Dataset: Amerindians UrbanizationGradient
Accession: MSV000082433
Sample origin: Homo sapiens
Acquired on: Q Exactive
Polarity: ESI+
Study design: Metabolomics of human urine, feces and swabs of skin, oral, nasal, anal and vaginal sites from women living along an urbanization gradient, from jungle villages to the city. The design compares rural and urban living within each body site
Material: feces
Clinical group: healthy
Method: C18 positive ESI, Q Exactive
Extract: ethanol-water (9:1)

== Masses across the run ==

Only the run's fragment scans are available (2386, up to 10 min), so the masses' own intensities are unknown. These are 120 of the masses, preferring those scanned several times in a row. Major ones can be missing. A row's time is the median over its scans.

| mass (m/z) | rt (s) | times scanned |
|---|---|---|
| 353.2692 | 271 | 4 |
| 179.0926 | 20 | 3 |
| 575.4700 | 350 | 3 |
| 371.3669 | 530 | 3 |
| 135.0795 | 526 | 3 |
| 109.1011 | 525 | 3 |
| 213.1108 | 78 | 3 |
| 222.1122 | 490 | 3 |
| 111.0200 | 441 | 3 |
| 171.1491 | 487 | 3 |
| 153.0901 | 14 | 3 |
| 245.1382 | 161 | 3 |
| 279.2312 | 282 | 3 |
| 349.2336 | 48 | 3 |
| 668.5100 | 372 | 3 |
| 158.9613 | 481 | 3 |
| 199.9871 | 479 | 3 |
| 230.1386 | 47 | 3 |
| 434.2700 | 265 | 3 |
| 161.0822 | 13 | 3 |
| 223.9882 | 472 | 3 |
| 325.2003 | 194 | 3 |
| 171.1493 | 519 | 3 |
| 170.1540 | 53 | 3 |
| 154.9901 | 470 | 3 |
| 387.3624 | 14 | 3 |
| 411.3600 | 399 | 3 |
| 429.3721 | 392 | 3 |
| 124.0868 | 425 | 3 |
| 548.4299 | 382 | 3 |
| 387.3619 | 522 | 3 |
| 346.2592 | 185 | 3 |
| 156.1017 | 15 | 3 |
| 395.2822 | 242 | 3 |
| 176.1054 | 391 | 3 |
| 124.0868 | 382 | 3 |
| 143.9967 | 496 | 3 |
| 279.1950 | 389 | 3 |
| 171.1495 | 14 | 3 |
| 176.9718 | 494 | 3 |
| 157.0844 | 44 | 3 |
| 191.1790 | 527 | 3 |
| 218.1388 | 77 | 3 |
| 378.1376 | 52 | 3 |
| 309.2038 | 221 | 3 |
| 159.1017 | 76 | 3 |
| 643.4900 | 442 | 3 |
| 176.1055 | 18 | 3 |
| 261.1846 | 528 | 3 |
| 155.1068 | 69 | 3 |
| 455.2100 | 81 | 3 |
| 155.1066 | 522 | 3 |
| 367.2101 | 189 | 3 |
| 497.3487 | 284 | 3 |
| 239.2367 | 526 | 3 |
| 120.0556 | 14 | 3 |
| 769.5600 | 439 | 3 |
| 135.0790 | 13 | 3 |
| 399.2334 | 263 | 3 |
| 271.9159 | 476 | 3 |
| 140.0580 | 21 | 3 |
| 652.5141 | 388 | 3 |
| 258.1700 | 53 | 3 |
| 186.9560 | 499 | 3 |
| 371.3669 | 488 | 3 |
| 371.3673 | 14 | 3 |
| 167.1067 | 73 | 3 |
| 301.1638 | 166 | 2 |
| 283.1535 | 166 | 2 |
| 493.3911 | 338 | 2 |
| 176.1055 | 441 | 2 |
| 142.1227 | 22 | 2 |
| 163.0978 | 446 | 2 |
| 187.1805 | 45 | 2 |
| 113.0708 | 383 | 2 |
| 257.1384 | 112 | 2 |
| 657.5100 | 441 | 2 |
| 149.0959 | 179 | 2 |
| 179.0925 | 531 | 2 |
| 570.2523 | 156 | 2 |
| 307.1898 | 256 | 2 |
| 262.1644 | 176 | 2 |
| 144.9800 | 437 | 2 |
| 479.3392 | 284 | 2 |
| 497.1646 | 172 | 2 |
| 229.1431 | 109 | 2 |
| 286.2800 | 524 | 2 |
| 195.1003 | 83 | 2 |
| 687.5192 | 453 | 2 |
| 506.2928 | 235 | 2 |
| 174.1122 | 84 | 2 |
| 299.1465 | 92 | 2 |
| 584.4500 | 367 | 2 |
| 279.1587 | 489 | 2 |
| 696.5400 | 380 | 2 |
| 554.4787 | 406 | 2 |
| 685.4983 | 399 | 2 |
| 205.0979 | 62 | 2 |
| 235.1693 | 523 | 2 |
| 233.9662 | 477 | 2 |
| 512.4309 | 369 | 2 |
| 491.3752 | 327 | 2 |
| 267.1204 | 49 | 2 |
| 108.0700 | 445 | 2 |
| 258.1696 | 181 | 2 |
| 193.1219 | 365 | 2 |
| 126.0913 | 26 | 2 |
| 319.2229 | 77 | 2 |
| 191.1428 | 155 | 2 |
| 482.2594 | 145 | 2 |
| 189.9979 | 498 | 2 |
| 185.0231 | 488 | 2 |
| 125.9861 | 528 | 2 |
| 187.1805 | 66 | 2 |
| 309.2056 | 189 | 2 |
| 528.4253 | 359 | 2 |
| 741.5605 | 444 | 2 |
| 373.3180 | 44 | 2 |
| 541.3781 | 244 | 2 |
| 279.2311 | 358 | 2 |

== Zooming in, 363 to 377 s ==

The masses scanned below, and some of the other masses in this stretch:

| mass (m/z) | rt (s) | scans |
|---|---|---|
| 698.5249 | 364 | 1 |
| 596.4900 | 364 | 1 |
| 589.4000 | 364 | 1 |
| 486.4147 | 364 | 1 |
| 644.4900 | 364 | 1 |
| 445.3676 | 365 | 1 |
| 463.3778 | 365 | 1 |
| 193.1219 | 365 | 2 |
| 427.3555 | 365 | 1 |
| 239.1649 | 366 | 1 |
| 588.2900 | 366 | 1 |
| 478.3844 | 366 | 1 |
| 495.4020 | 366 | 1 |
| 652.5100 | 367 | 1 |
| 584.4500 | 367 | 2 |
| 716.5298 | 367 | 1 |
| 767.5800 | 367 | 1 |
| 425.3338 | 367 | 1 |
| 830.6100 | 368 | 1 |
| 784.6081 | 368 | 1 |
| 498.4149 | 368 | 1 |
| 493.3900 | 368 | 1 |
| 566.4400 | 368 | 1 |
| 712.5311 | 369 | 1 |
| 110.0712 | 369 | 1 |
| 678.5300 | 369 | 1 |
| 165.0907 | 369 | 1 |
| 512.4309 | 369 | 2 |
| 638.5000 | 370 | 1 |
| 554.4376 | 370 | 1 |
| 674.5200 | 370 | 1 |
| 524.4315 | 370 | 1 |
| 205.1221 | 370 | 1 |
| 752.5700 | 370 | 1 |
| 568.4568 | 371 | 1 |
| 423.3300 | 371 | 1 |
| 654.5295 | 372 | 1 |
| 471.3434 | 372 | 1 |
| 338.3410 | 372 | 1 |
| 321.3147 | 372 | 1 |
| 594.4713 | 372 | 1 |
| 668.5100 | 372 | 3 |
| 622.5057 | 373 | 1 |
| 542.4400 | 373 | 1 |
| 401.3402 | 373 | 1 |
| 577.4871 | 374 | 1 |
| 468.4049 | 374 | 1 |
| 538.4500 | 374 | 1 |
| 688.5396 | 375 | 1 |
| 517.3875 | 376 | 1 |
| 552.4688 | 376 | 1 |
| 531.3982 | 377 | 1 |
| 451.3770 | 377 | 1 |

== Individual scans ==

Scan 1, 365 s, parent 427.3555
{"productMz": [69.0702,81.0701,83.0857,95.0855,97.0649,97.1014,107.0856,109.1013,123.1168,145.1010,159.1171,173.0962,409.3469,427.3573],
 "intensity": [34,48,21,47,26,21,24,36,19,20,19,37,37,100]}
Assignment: The ion is C29H47O2+. This scan alone may not settle the call.
Peak assignments: 69.0702: C5H9+ | 81.0701: C6H9+ | 83.0857: C6H11+ | 95.0855: C7H11+ | 97.0649: C6H9O+ | 97.1014: C7H13+ | 107.0856: C8H11+ | 109.1013: C8H13+ | 123.1168: C9H15+ | 159.1171: C12H15+ | 173.0962: C12H13O+ | 409.3469: C29H45O+ (H2O lost) | 427.3573: C29H47O2+ precursor

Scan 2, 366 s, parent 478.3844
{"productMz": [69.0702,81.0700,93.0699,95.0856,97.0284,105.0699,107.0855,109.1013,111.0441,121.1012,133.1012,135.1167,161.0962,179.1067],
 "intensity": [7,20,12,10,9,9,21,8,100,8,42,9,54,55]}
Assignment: Fragments with one fitting formula: 109.1013 C8H13+, 107.0855 C8H11+, 105.0699 C8H9+, 95.0856 C7H11+, 93.0699 C7H9+, 81.0700 C6H9+, 69.0702 C5H9+. No formula scored well. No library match.

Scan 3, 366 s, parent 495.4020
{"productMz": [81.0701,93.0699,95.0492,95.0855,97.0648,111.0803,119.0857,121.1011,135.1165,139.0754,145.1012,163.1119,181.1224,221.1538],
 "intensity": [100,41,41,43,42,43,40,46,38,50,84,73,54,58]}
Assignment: Ion formula probably C30H55O5+. This scan alone may not settle the call.
Peak assignments: 81.0701: C6H9+ | 93.0699: C7H9+ | 95.0492: C6H7O+ | 95.0855: C7H11+ | 97.0648: C6H9O+ | 111.0803: C7H11O+ | 119.0857: C9H11+ | 139.0754: C8H11O2+ | 163.1119: C11H15O+ | 181.1224: C11H17O2+ | 221.1538: C14H21O2+

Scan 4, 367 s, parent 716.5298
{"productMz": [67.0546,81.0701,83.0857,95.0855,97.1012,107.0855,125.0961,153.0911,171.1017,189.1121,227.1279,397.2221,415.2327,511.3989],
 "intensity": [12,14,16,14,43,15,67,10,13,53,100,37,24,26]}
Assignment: Ion formula probably C39H74NO10+.
Peak assignments: 67.0546: C5H7+ | 81.0701: C6H9+ | 83.0857: C6H11+ | 95.0855: C7H11+ | 97.1012: C7H13+ | 107.0855: C8H11+ | 153.0911: C9H13O2+ | 171.1017: C9H15O3+ | 189.1121: C9H17O4+ | 227.1279: C12H19O4+ | 415.2327: C21H35O8+ | 511.3989: C30H55O6+

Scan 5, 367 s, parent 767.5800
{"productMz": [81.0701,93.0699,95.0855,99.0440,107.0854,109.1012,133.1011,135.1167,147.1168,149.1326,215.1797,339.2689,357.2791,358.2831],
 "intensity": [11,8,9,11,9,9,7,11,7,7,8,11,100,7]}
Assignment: [M+H]+ of C48H78O7; a weak lead is CC(CCC(=O)OC1CCC2(C)C(CCC3C2CC(O)C2(C)C(C(C)CCC(=O)O)CCC32)C1)C1CCC2C3CCC4CC(O)CCC4(C)C3CC(O)C12C or something close to it. Class: Steroids and steroid derivatives.
Peak assignments: 81.0701: C6H9+ | 93.0699: C7H9+ | 95.0855: C7H11+ | 99.0440: C5H7O2+ | 107.0854: C8H11+ | 109.1012: C8H13+ | 149.1326: C11H17+ | 215.1797: C16H23+ | 339.2689: C24H35O+ | 357.2791: C24H37O2+

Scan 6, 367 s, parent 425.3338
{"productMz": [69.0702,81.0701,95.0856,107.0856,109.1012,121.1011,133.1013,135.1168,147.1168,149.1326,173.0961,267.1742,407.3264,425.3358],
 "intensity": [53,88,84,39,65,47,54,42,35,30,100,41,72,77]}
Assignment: Fragments with one fitting formula: 149.1326 C11H17+, 109.1012 C8H13+, 107.0856 C8H11+, 95.0856 C7H11+, 81.0701 C6H9+, 69.0702 C5H9+. No formula scored well. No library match.

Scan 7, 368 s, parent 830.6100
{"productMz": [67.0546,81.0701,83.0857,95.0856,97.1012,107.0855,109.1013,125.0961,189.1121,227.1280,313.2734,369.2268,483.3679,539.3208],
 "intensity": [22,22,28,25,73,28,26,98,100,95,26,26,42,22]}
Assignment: Fragments with one fitting formula: 109.1013 C8H13+, 107.0855 C8H11+, 97.1012 C7H13+, 95.0856 C7H11+, 83.0857 C6H11+, 81.0701 C6H9+, 67.0546 C5H7+. No formula scored well. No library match.

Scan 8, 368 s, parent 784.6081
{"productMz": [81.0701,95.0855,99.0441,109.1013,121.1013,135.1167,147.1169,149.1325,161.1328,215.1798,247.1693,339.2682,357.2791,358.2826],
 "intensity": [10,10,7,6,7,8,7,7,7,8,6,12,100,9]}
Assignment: Comes out with scan 5, and the two masses fit one molecule, C48H78O7, as [M+H]+ there and [M+NH4]+ here. So this ion is probably C48H82NO7+.
Candidates for C48H78O7 [M+NH4]+, with the chance of each: CC(CCC(=O)O)C1CCC2C3C(O)CC4CC(OC(=O)CCC(C)C5CCC6C7CCC8CC(O)CCC8(C)C7CC(O)C56C)CCC4(C)C3CCC12C, p=15% | CC(CCC(=O)OC1CCC2(C)C(C1)CC(O)C1C2CCC2(C)C(C(C)CCC(=O)O)CCC12)C1CCC2C3C(O)CC4CC(O)CCC4(C)C3CCC12C, p=12% | CC(CCC(=O)OC(=O)CCC(C)C1CCC2C3C(O)CC4CC(O)CCC4(C)C3CCC12C)C1CCC2C3C(O)CC4CC(O)CCC4(C)C3CCC12C, p=3% | something else, p=70%
Peak assignments: 81.0701: C6H9+ | 95.0855: C7H11+ | 99.0441: C5H7O2+ | 109.1013: C8H13+ | 149.1325: C11H17+ | 161.1328: C12H17+ | 215.1798: C16H23+ | 247.1693: C16H23O2+ | 339.2682: C24H35O+ | 357.2791: C24H37O2+

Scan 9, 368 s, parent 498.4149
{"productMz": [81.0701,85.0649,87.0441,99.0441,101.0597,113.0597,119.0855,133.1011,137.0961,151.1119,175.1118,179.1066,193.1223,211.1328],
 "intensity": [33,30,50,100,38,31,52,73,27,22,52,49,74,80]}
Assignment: Candidate ion formulas, none certain: C29H56NO5+ 0.76. If C29H56NO5+: assigned ions: 211.1328 C12H19O3+, 193.1223 C12H17O2+, 179.1066 C11H15O2+, 175.1118 C12H15O+, 151.1119 C10H15O+, 137.0961 C9H13O+, 119.0855 C9H11+, 113.0597 C6H9O2+, 101.0597 C5H9O2+, 99.0441 C5H7O2+, 87.0441 C4H7O2+, 85.0649 C5H9O+, 81.0701 C6H9+. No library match.

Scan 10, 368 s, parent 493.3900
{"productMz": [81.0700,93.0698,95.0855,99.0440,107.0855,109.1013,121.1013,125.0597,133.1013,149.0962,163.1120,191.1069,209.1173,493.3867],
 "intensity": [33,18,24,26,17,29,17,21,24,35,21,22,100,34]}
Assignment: Fragments with one fitting formula: 109.1013 C8H13+, 107.0855 C8H11+, 95.0855 C7H11+, 93.0698 C7H9+, 81.0700 C6H9+. Candidate ion formulas, none certain: C30H53O5+ 0.47. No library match. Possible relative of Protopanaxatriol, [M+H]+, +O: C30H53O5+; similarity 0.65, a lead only.

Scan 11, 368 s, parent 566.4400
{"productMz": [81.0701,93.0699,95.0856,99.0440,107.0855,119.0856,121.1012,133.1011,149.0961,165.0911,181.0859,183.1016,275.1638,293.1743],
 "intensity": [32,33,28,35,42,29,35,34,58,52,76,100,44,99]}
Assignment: Ion formula probably C33H60NO6+.
Peak assignments: 81.0701: C6H9+ | 93.0699: C7H9+ | 95.0856: C7H11+ | 99.0440: C5H7O2+ | 107.0855: C8H11+ | 119.0856: C9H11+ | 149.0961: C10H13O+ | 165.0911: C10H13O2+ | 181.0859: C10H13O3+ | 183.1016: C10H15O3+ | 275.1638: C17H23O3+ | 293.1743: C17H25O4+

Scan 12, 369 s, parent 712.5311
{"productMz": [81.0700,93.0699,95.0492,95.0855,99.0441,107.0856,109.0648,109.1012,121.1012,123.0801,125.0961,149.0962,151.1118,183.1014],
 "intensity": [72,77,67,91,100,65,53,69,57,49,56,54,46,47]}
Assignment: Fragments with one fitting formula: 109.1012 C8H13+, 107.0856 C8H11+, 95.0855 C7H11+, 93.0699 C7H9+, 81.0700 C6H9+. Candidate ion formulas, none certain: C47H70NO4+ 0.13; C40H74NO9+ 0.10; C40H75NO7P+ 0.09. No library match.

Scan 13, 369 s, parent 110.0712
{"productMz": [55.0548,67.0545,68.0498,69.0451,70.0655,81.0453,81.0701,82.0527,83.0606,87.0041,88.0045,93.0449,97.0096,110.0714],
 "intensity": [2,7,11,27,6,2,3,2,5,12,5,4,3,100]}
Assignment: Ion formula probably C5H8N3+.
Peak assignments: 55.0548: C4H7+ (CHN3 lost) | 68.0498: C4H6N+ (CH2N2 lost) | 69.0451: C3H5N2+ (C2H3N lost) | 70.0655: C4H8N+ (CN2 lost) | 81.0453: C4H5N2+ (CH3N lost) | 83.0606: C4H7N2+ (HCN lost) | 93.0449: C5H5N2+ (NH3 lost) | 110.0714: C5H8N3+ precursor

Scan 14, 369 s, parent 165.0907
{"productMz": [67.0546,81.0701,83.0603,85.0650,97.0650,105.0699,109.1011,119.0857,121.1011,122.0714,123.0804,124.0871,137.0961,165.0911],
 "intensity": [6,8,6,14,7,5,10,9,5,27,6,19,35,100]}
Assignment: The ion is C10H13O2+.
Peak assignments: 67.0546: C5H7+ (C5H6O2 lost) | 81.0701: C6H9+ (C4H4O2 lost) | 85.0650: C5H9O+ (C5H4O lost) | 97.0650: C6H9O+ (C4H4O lost) | 105.0699: C8H9+ (C2H4O2 lost) | 109.1011: C8H13+ (C2O2 lost) | 119.0857: C9H11+ (CH2O2 lost) | 137.0961: C9H13O+ (CO lost) | 165.0911: C10H13O2+ precursor

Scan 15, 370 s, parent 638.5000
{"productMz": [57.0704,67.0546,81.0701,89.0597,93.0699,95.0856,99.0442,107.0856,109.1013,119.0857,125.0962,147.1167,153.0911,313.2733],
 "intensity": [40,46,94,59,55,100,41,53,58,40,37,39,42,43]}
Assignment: Ion formula probably C37H68NO7+. This ion alone may not settle the call.
Peak assignments: 57.0704: C4H9+ | 67.0546: C5H7+ | 81.0701: C6H9+ | 93.0699: C7H9+ | 95.0856: C7H11+ | 99.0442: C5H7O2+ | 107.0856: C8H11+ | 109.1013: C8H13+ | 119.0857: C9H11+ | 153.0911: C9H13O2+ | 313.2733: C19H37O3+

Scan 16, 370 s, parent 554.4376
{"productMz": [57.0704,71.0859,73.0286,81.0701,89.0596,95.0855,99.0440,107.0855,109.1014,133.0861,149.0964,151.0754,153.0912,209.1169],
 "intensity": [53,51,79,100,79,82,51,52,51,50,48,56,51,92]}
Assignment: Fragments with one fitting formula: 109.1014 C8H13+, 107.0855 C8H11+, 95.0855 C7H11+, 89.0596 C4H9O2+, 81.0701 C6H9+, 73.0286 C3H5O2+, 71.0859 C5H11+, 57.0704 C4H9+. Possible markers: 89.0596 (polyethylene glycol unit). No formula scored well. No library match.

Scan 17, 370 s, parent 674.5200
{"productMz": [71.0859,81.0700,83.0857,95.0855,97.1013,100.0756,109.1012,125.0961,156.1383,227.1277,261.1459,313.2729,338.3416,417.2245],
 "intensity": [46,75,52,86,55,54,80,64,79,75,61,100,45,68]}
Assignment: Ion formula probably C37H72NO9+. This scan alone may not settle the call.
Peak assignments: 71.0859: C5H11+ | 81.0700: C6H9+ | 83.0857: C6H11+ | 95.0855: C7H11+ | 97.1013: C7H13+ | 109.1012: C8H13+ | 156.1383: C9H18NO+ | 227.1277: C12H19O4+ | 313.2729: C19H37O3+ | 338.3416: C22H44NO+

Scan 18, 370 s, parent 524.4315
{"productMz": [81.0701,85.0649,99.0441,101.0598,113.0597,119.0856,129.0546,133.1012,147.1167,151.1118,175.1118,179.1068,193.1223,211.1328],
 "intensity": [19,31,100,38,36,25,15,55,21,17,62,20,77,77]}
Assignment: C31H58NO5+; most likely C31H54O5 as [M+NH4]+. No structure assigned.
Peak assignments: 81.0701: C6H9+ | 85.0649: C5H9O+ | 99.0441: C5H7O2+ | 101.0598: C5H9O2+ | 113.0597: C6H9O2+ | 119.0856: C9H11+ | 129.0546: C6H9O3+ | 151.1118: C10H15O+ | 175.1118: C12H15O+ | 179.1068: C11H15O2+ | 193.1223: C12H17O2+ | 211.1328: C12H19O3+

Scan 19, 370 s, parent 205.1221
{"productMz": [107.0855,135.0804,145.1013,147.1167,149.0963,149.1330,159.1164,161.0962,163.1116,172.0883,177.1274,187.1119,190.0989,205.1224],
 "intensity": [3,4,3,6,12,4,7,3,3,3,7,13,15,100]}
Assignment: The ion is C13H17O2+.
Peak assignments: 107.0855: C8H11+ (C5H6O2 lost) | 135.0804: C9H11O+ (C4H6O lost) | 149.0963: C10H13O+ (C3H4O lost) | 149.1330: C11H17+ (C2O2 lost) | 159.1164: C12H15+ (CH2O2 lost) | 161.0962: C11H13O+ (C2H4O lost) | 163.1116: C11H15O+ (C2H2O lost) | 172.0883: C12H12O+• | 177.1274: C12H17O+ (CO lost) | 187.1119: C13H15O+ (H2O lost) | 190.0989: C12H14O2+• | 205.1224: C13H17O2+ precursor

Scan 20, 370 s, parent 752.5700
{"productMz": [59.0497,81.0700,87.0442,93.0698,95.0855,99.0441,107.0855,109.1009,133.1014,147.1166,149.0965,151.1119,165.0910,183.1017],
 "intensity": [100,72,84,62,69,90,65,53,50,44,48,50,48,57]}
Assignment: Fragments with one fitting formula: 149.0965 C10H13O+, 109.1009 C8H13+, 107.0855 C8H11+, 95.0855 C7H11+, 93.0698 C7H9+, 87.0442 C4H7O2+, 81.0700 C6H9+, 59.0497 C3H7O+. Candidate ion formulas, none certain: C43H78NO9+ 0.21. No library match.

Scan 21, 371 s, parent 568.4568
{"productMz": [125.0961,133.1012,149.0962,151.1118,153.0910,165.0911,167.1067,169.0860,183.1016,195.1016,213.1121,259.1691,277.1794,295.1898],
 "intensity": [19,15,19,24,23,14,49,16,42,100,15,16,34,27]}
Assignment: C33H62NO6+; most likely C33H58O6 as [M+NH4]+. No structure assigned.
Peak assignments: 149.0962: C10H13O+ | 151.1118: C10H15O+ | 153.0910: C9H13O2+ | 165.0911: C10H13O2+ | 167.1067: C10H15O2+ | 169.0860: C9H13O3+ | 183.1016: C10H15O3+ | 195.1016: C11H15O3+ | 213.1121: C11H17O4+ | 259.1691: C17H23O2+ | 277.1794: C17H25O3+ | 295.1898: C17H27O4+

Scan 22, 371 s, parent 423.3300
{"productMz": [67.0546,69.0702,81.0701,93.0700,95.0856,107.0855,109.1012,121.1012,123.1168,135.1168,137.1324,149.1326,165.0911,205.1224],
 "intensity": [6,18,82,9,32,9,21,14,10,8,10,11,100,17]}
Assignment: Candidate ion formulas, none certain: C22H47O7+ 0.60. If right, neutral C22H46O7, [M+H]+. If C22H47O7+: assigned product ions: 205.1224 C13H17O2+, 165.0911 C10H13O2+, 149.1326 C11H17+, 137.1324 C10H17+, 123.1168 C9H15+, 109.1012 C8H13+, 107.0855 C8H11+, 95.0856 C7H11+, 93.0700 C7H9+, 81.0701 C6H9+, 69.0702 C5H9+, 67.0546 C5H7+. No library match.

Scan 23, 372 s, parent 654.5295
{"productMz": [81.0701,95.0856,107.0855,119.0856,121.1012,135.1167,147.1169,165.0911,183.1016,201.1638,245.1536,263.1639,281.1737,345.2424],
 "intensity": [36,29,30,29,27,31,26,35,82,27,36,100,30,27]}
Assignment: Ion formula probably C38H72NO7+. This ion alone may not settle the call.
Peak assignments: 81.0701: C6H9+ | 95.0856: C7H11+ | 107.0855: C8H11+ | 119.0856: C9H11+ | 165.0911: C10H13O2+ | 183.1016: C10H15O3+ | 201.1638: C15H21+ | 245.1536: C16H21O2+ | 263.1639: C16H23O3+ | 281.1737: C16H25O4+ | 345.2424: C22H33O3+

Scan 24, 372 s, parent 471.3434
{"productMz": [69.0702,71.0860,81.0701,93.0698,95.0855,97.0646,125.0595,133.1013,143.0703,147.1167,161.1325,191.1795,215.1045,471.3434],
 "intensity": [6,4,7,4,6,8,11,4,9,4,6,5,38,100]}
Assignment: Ion formula probably C28H48NaO4+. This ion alone may not settle the call.
Peak assignments: 69.0702: C5H9+ | 71.0860: C5H11+ | 81.0701: C6H9+ | 93.0698: C7H9+ | 95.0855: C7H11+ | 97.0646: C6H9O+ | 125.0595: C7H9O2+ | 143.0703: C7H11O3+ | 161.1325: C12H17+ | 191.1795: C14H23+ | 215.1045: C12H16NaO2+ | 471.3434: C28H48NaO4+ precursor

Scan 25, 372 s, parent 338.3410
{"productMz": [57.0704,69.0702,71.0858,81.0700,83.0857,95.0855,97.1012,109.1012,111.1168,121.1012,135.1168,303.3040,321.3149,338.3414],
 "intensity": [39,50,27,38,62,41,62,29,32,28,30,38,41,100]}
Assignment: The ion is C22H44NO+. Class: Fatty Acyls.
Peak assignments: 57.0704: C4H9+ | 69.0702: C5H9+ | 71.0858: C5H11+ | 81.0700: C6H9+ | 83.0857: C6H11+ | 95.0855: C7H11+ | 97.1012: C7H13+ | 109.1012: C8H13+ | 111.1168: C8H15+ | 303.3040: C22H39+ (H2O + NH3 lost) | 321.3149: C22H41O+ (NH3 lost) | 338.3414: C22H44NO+ precursor

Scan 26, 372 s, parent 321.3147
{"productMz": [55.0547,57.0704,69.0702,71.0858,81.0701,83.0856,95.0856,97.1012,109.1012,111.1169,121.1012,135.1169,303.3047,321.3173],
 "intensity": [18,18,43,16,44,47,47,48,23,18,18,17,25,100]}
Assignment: The ion is C22H41O+.
Peak assignments: 55.0547: C4H7+ | 57.0704: C4H9+ | 69.0702: C5H9+ | 71.0858: C5H11+ | 81.0701: C6H9+ | 83.0856: C6H11+ | 95.0856: C7H11+ | 97.1012: C7H13+ | 109.1012: C8H13+ | 111.1169: C8H15+ | 303.3047: C22H39+ (H2O lost) | 321.3173: C22H41O+ precursor

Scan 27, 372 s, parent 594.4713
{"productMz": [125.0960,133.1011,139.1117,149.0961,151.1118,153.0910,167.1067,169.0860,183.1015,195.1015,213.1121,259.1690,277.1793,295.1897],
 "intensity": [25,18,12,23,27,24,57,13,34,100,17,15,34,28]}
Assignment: C35H64NO6+; most likely C35H60O6 as [M+NH4]+. No structure assigned.
Peak assignments: 139.1117: C9H15O+ | 149.0961: C10H13O+ | 151.1118: C10H15O+ | 153.0910: C9H13O2+ | 167.1067: C10H15O2+ | 169.0860: C9H13O3+ | 183.1015: C10H15O3+ | 195.1015: C11H15O3+ | 213.1121: C11H17O4+ | 259.1690: C17H23O2+ | 277.1793: C17H25O3+ | 295.1897: C17H27O4+

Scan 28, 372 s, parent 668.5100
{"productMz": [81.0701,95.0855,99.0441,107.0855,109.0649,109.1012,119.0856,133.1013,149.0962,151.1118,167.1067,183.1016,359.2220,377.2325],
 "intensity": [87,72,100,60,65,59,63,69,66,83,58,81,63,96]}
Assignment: Ion formula probably C38H70NO8+.
Peak assignments: 81.0701: C6H9+ | 95.0855: C7H11+ | 99.0441: C5H7O2+ | 107.0855: C8H11+ | 109.0649: C7H9O+ | 109.1012: C8H13+ | 119.0856: C9H11+ | 149.0962: C10H13O+ | 151.1118: C10H15O+ | 167.1067: C10H15O2+ | 183.1016: C10H15O3+ | 359.2220: C22H31O4+

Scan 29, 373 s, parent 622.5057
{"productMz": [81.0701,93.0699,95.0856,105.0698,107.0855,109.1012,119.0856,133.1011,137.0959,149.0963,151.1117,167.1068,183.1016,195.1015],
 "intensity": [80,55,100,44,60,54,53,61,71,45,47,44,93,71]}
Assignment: Ion formula probably C37H68NO6+.
Peak assignments: 81.0701: C6H9+ | 93.0699: C7H9+ | 95.0856: C7H11+ | 105.0698: C8H9+ | 107.0855: C8H11+ | 109.1012: C8H13+ | 119.0856: C9H11+ | 137.0959: C9H13O+ | 149.0963: C10H13O+ | 151.1117: C10H15O+ | 167.1068: C10H15O2+ | 183.1016: C10H15O3+ | 195.1015: C11H15O3+

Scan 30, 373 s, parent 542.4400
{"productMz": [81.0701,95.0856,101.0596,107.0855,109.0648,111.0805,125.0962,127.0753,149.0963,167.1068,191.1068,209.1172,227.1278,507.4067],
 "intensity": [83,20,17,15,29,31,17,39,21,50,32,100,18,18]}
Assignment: C31H60NO6+; most likely C31H56O6 as [M+NH4]+. No structure assigned. This scan alone may not settle the call.
Peak assignments: 81.0701: C6H9+ | 95.0856: C7H11+ | 101.0596: C5H9O2+ | 107.0855: C8H11+ | 109.0648: C7H9O+ | 111.0805: C7H11O+ | 127.0753: C7H11O2+ | 149.0963: C10H13O+ | 167.1068: C10H15O2+ | 191.1068: C12H15O2+ | 209.1172: C12H17O3+ | 227.1278: C12H19O4+ | 507.4067: C31H55O5+ (H2O + NH3 lost)

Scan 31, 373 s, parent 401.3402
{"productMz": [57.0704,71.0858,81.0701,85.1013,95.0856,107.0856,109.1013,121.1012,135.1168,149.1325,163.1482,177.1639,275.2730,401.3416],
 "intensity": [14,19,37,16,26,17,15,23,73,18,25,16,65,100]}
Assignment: The ion is C27H45O2+.
Peak assignments: 57.0704: C4H9+ | 71.0858: C5H11+ | 81.0701: C6H9+ | 85.1013: C6H13+ | 95.0856: C7H11+ | 107.0856: C8H11+ | 109.1013: C8H13+ | 149.1325: C11H17+ | 163.1482: C12H19+ | 177.1639: C13H21+ | 275.2730: C20H35+ (C7H10O2 lost) | 401.3416: C27H45O2+ precursor

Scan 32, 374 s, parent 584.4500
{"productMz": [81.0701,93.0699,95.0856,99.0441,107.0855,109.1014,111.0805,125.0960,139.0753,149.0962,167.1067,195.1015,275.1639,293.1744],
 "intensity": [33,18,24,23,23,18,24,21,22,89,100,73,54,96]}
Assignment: Ion formula probably C33H62NO7+.
Peak assignments: 81.0701: C6H9+ | 93.0699: C7H9+ | 95.0856: C7H11+ | 99.0441: C5H7O2+ | 107.0855: C8H11+ | 109.1014: C8H13+ | 111.0805: C7H11O+ | 139.0753: C8H11O2+ | 149.0962: C10H13O+ | 167.1067: C10H15O2+ | 195.1015: C11H15O3+ | 275.1639: C17H23O3+ | 293.1744: C17H25O4+

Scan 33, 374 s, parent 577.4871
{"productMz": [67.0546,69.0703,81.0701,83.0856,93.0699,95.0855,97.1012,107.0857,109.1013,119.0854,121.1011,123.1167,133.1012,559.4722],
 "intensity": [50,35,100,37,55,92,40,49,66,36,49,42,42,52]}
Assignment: Fragments with one fitting formula: 123.1167 C9H15+, 119.0854 C9H11+, 109.1013 C8H13+, 107.0857 C8H11+, 97.1012 C7H13+, 95.0855 C7H11+, 93.0699 C7H9+, 83.0856 C6H11+, 81.0701 C6H9+, 69.0703 C5H9+, 67.0546 C5H7+. No formula scored well. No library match.

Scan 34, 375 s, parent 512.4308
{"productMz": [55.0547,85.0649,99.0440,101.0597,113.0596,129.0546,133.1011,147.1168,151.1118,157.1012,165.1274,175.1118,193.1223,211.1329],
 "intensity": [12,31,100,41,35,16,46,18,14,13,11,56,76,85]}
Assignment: C30H58NO5+; most likely C30H54O5 as [M+NH4]+. No structure assigned.
Peak assignments: 55.0547: C4H7+ | 85.0649: C5H9O+ | 99.0440: C5H7O2+ | 101.0597: C5H9O2+ | 113.0596: C6H9O2+ | 129.0546: C6H9O3+ | 151.1118: C10H15O+ | 157.1012: C12H13+ | 165.1274: C11H17O+ | 175.1118: C12H15O+ | 193.1223: C12H17O2+ | 211.1329: C12H19O3+

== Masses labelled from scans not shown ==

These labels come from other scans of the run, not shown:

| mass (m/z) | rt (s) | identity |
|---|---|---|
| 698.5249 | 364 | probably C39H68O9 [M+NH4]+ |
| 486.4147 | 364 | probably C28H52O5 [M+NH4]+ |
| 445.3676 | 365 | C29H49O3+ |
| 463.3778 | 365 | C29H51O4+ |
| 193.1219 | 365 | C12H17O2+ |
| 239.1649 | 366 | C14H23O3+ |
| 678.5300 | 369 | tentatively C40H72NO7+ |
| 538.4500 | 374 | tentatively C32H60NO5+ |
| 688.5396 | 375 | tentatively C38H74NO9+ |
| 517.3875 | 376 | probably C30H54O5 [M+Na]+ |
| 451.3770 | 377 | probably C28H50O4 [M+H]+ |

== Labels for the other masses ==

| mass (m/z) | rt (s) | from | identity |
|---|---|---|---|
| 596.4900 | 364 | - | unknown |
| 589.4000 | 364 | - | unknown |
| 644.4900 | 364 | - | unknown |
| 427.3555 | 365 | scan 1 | probably C29H47O2+ |
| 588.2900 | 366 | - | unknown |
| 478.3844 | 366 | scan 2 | unknown |
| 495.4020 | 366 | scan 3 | tentatively C30H55O5+ |
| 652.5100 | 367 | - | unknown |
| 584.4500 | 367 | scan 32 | tentatively C33H62NO7+, in a PEG-type series, so probably a contaminant |
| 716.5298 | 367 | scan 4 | tentatively C39H74NO10+ |
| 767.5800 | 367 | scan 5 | tentatively CC(CCC(=O)OC1CCC2(C)C(CCC3C2CC(O)C2(C)C(C(C)CCC(=O)O)CCC32)C1)C1CCC2C3CCC4CC(O)CCC4(C)C3CC(O)C12C or an isomer, C48H78O7 [M+H]+ |
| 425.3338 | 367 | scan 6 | unknown |
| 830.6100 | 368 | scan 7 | unknown |
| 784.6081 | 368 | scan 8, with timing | probably [M+NH4]+ of the molecule that gives 767.5800 (C48H78O7) |
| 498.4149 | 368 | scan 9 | unknown |
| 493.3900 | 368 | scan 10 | unknown |
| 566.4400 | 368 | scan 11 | tentatively C33H60NO6+ |
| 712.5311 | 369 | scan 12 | unknown |
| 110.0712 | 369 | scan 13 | tentatively C5H8N3+ |
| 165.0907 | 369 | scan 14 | C10H13O2+ |
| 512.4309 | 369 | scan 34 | probably C30H54O5 [M+NH4]+ |
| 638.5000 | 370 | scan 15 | tentatively C37H68NO7+ |
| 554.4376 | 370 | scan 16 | unknown |
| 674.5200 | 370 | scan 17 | tentatively C37H72NO9+ |
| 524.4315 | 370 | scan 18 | probably C31H54O5 [M+NH4]+ |
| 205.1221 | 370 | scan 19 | C13H17O2+ |
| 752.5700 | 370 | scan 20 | unknown |
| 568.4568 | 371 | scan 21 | probably C33H58O6 [M+NH4]+ |
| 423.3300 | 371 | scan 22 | unknown |
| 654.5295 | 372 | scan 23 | tentatively C38H72NO7+ |
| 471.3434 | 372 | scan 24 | tentatively C28H48NaO4+ |
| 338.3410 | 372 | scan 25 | C22H44NO+ |
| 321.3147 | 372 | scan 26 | C22H41O+ |
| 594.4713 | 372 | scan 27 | probably C35H60O6 [M+NH4]+ |
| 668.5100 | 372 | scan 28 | tentatively C38H70NO8+ |
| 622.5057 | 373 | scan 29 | tentatively C37H68NO6+ |
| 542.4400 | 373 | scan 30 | probably C31H56O6 [M+NH4]+ |
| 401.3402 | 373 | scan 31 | C27H45O2+ |
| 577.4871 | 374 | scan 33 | unknown |
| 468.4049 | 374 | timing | probably [M+NH4]+ of the molecule that gives 451.3770 (C28H50O4) |
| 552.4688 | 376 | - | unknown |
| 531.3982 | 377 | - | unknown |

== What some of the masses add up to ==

- At 367 s, 2 masses probably come from one molecule, tentatively CC(CCC(=O)OC1CCC2(C)C(CCC3C2CC(O)C2(C)C(C(C)CCC(=O)O)CCC32)C1)C1CCC2C3CCC4CC(O)CCC4(C)C3CC(O)C12C or an isomer (C48H78O7): 767.5800 [M+H]+ and 784.6081 [M+NH4]+.
- At 377 s, 2 masses probably come from one molecule, C28H50O4: 451.3770 [M+H]+ and 468.4049 [M+NH4]+.